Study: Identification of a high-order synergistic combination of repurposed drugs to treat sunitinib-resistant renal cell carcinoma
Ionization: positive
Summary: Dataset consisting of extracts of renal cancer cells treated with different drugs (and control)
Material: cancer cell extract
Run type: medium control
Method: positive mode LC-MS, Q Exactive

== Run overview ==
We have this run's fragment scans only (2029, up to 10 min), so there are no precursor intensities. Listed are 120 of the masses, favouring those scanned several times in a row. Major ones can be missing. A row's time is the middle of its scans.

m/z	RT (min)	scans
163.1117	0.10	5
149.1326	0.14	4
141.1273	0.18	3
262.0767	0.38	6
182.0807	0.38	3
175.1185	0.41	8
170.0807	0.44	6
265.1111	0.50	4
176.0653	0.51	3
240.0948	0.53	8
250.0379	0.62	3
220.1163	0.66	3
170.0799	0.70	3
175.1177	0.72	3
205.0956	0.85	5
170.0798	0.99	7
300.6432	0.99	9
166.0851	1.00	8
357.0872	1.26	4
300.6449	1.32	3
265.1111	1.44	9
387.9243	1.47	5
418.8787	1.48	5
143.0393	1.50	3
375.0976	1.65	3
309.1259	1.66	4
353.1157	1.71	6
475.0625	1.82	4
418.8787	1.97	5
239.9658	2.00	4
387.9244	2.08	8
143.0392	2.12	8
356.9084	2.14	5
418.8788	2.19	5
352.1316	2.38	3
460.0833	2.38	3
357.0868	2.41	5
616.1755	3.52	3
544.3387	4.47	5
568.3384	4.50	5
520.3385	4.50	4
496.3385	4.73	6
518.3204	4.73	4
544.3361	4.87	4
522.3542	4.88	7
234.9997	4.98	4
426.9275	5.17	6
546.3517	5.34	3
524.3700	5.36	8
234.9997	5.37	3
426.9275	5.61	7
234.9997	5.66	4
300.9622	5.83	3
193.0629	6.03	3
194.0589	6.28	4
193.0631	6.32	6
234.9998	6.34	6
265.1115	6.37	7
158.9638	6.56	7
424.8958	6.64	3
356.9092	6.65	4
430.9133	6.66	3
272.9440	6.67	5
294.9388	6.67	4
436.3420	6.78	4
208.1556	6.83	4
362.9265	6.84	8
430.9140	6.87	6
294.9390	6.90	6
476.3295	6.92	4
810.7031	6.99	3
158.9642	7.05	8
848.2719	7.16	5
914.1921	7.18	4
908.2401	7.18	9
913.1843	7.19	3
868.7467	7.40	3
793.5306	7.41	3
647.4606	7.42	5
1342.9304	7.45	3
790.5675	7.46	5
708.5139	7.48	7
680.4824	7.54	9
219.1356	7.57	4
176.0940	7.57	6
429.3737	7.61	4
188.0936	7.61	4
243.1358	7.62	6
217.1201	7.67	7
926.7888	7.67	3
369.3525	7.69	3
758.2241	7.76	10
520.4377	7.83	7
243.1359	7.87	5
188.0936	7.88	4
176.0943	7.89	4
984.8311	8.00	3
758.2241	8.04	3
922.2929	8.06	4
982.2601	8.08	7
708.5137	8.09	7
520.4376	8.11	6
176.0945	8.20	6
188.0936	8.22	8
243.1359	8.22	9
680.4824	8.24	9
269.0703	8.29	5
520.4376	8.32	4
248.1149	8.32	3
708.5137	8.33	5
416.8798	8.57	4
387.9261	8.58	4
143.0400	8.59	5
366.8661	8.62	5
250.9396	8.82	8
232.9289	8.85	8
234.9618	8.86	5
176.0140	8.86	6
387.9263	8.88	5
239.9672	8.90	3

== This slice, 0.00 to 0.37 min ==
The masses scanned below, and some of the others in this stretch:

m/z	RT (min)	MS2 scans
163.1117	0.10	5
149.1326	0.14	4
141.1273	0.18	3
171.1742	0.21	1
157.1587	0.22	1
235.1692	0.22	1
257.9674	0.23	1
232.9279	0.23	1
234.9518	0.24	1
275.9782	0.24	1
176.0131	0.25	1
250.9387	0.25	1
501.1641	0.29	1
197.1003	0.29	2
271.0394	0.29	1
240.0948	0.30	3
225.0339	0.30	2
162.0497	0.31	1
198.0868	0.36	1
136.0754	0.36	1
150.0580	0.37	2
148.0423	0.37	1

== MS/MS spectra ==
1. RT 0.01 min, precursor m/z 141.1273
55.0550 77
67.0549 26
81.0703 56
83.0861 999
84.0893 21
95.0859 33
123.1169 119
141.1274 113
The ion is C9H17O+.
Annotated peaks: 55.0550 = C4H7+; 81.0703 = C6H9+; 83.0861 = C6H11+; 123.1169 = C9H15+; 141.1274 = C9H17O+ precursor
Chance of each structure for C9H16O [M+H]+: Cyclohexylacetone, CC(=O)CC1CCCCC1 0.07; 5,6-dimethylhept-5-en-2-one, CC(=O)CCC(C)=C(C)C 0.04; 4,6-dimethylhept-5-en-2-one, CC(=O)CC(C)C=C(C)C 0.03; not listed 0.86

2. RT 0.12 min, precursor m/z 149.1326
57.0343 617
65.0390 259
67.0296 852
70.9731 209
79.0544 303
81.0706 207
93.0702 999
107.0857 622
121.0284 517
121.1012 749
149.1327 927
The ion is C11H17+.
Annotated peaks: 65.0390 = C5H5+; 79.0544 = C6H7+; 81.0706 = C6H9+; 93.0702 = C7H9+; 107.0857 = C8H11+; 121.1012 = C9H13+; 149.1327 = C11H17+ precursor
Chance of each structure for C11H18O [M+H-H2O]+: 2,4-Undecadienal, CCCCCCC=CC=CC=O 0.17; not listed 0.83

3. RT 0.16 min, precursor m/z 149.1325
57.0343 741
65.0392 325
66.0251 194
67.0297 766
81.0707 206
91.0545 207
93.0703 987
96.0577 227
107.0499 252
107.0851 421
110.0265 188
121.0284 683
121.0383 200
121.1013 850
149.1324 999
The ion is C11H17+. This scan alone may not settle the call.

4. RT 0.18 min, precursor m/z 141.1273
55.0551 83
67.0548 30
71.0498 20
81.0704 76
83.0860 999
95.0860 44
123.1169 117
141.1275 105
The ion is C9H17O+.
Annotated peaks: 55.0551 = C4H7+; 81.0704 = C6H9+; 83.0860 = C6H11+; 95.0860 = C7H11+; 123.1169 = C9H15+; 141.1275 = C9H17O+ precursor
Chance of each structure for C9H16O [M+H]+: Cyclohexylacetone, CC(=O)CC1CCCCC1 0.07; 5,6-dimethylhept-5-en-2-one, CC(=O)CCC(C)=C(C)C 0.04; 4,6-dimethylhept-5-en-2-one, CC(=O)CC(C)C=C(C)C 0.03; not listed 0.86

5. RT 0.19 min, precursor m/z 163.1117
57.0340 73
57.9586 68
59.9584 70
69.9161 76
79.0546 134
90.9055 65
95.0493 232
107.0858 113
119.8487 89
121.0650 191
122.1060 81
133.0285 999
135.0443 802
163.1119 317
Losses from the precursor: C3H6 to 121.0650, C5H8 to 95.0493. By mass alone: 121.0650 C8H9O+, 107.0858 C8H11+, 95.0493 C6H7O+, 79.0546 C6H7+, 57.0340 C3H5O+.

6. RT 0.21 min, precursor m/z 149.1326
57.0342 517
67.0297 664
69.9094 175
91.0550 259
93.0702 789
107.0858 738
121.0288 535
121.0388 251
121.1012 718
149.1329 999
The ion is C11H17+.
Annotated peaks: 91.0550 = C7H7+; 93.0702 = C7H9+; 107.0858 = C8H11+; 121.1012 = C9H13+; 149.1329 = C11H17+ precursor
Chance of each structure for C11H18O [M+H-H2O]+: 2,4-Undecadienal, CCCCCCC=CC=CC=O 0.17; not listed 0.83

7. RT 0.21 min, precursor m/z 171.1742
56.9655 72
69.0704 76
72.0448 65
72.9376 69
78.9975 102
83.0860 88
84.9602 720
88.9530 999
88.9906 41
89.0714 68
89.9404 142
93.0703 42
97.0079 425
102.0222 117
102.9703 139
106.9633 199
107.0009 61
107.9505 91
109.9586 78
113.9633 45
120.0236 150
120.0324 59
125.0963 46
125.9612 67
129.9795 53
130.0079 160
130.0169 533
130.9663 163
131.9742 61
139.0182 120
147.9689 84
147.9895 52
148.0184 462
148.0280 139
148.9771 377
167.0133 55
By mass alone: 83.0860 C6H11+.

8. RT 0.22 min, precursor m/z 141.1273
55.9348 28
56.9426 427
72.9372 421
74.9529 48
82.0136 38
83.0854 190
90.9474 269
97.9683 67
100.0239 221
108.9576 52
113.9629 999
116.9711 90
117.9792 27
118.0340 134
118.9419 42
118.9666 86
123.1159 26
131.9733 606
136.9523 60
Best ion formula, uncertain: C9H17O+. Much of the strong signal is not assigned to this ion.

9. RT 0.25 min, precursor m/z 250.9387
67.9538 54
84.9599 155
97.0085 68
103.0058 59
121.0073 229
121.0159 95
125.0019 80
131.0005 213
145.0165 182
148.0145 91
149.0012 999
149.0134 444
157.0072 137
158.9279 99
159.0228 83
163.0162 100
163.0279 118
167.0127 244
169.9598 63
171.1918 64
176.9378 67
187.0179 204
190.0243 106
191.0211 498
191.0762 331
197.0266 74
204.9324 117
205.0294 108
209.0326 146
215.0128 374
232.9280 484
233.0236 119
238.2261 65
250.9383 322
Losses from the precursor: H2O to 232.9280, CH2O2 to 204.9324.

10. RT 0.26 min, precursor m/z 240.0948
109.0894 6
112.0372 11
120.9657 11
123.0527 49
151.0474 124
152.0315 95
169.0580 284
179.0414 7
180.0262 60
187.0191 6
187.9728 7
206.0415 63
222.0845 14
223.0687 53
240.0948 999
[M+Na]+ of C8H15N3O4: Alanyl-l-glutamine, CC(N)C(=O)NC(CCC(N)=O)C(=O)O, or an isomer much like it. Class: Carboxylic acids and derivatives.
Annotated peaks: 123.0527 = C4H8N2NaO+; 151.0474 = C5H8N2NaO2+; 152.0315 = C5H7NNaO3+; 169.0580 = C5H10N2NaO3+; 180.0262 = C6H7NNaO4+; 222.0845 = C8H13N3NaO3+; 223.0687 = C8H12N2NaO4+; 240.0948 = C8H15N3NaO4+ precursor

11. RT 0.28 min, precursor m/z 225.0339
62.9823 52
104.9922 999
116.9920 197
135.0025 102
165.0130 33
Formula candidates: C7H14O4PS+, score 0.15.

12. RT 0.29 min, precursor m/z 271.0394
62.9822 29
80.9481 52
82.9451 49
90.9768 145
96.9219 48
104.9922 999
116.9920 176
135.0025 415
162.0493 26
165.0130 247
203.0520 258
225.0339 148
Formula candidates: C8H16O6PS+, score 0.19. Losses from the precursor: CH2O2 to 225.0339, C6H12O6 to 90.9768.

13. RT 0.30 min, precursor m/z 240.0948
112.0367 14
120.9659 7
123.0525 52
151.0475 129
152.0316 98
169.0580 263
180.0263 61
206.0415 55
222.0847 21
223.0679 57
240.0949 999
[M+Na]+ of C8H15N3O4: Alanyl-l-glutamine, CC(N)C(=O)NC(CCC(N)=O)C(=O)O, or an isomer much like it. Class: Carboxylic acids and derivatives.
Annotated peaks: 112.0367 = C3H7NNaO2+; 123.0525 = C4H8N2NaO+; 151.0475 = C5H8N2NaO2+; 152.0316 = C5H7NNaO3+; 169.0580 = C5H10N2NaO3+; 180.0263 = C6H7NNaO4+; 222.0847 = C8H13N3NaO3+; 223.0679 = C8H12N2NaO4+; 240.0949 = C8H15N3NaO4+ precursor

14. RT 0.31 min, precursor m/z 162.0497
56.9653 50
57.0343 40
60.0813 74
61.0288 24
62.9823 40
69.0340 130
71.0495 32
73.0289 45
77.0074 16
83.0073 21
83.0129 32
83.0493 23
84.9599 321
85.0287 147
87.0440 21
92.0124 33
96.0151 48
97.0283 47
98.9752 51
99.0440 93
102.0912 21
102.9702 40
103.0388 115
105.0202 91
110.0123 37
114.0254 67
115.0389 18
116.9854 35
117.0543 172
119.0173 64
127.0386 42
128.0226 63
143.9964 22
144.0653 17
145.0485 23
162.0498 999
By mass alone: 61.0288 C2H5O2+.

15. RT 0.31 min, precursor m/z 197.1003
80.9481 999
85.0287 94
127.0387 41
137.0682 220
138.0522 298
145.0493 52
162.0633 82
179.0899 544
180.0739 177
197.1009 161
The ion is C6H14N4NaO2+. Class: Carboxylic acids and derivatives.
Annotated peaks: 85.0287 = C4H5O2+; 137.0682 = C5H10N2NaO+; 138.0522 = C5H9NNaO2+; 179.0899 = C6H12N4NaO+; 180.0739 = C6H11N3NaO2+; 197.1009 = C6H14N4NaO2+ precursor

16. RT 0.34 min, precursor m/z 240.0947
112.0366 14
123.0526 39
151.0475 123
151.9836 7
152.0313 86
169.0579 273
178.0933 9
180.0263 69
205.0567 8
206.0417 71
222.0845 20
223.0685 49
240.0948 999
[M+Na]+ of C8H15N3O4: Alanyl-l-glutamine, CC(N)C(=O)NC(CCC(N)=O)C(=O)O, or an isomer much like it. Class: Carboxylic acids and derivatives.
Annotated peaks: 112.0366 = C3H7NNaO2+; 123.0526 = C4H8N2NaO+; 151.0475 = C5H8N2NaO2+; 152.0313 = C5H7NNaO3+; 169.0579 = C5H10N2NaO3+; 180.0263 = C6H7NNaO4+; 222.0845 = C8H13N3NaO3+; 223.0685 = C8H12N2NaO4+; 240.0948 = C8H15N3NaO4+ precursor

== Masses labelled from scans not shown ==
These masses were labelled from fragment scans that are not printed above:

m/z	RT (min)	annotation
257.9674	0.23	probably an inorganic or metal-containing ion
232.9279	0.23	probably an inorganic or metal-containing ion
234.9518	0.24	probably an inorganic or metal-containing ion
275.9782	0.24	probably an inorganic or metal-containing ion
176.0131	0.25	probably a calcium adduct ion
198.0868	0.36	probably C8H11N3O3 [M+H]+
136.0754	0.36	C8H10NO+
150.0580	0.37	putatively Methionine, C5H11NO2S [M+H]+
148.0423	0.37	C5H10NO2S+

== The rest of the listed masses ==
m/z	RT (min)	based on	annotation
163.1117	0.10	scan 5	unknown
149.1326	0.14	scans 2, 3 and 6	C11H17+
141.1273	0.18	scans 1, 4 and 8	C9H17O+
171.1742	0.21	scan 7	unknown
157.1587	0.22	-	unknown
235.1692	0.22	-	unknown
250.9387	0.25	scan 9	unknown
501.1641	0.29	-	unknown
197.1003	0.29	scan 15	C6H14N4NaO2+
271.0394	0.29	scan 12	unknown
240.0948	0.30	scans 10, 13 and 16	Alanyl-l-glutamine or an isomer, C8H15N3O4 [M+Na]+
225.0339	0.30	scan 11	unknown
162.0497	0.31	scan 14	unknown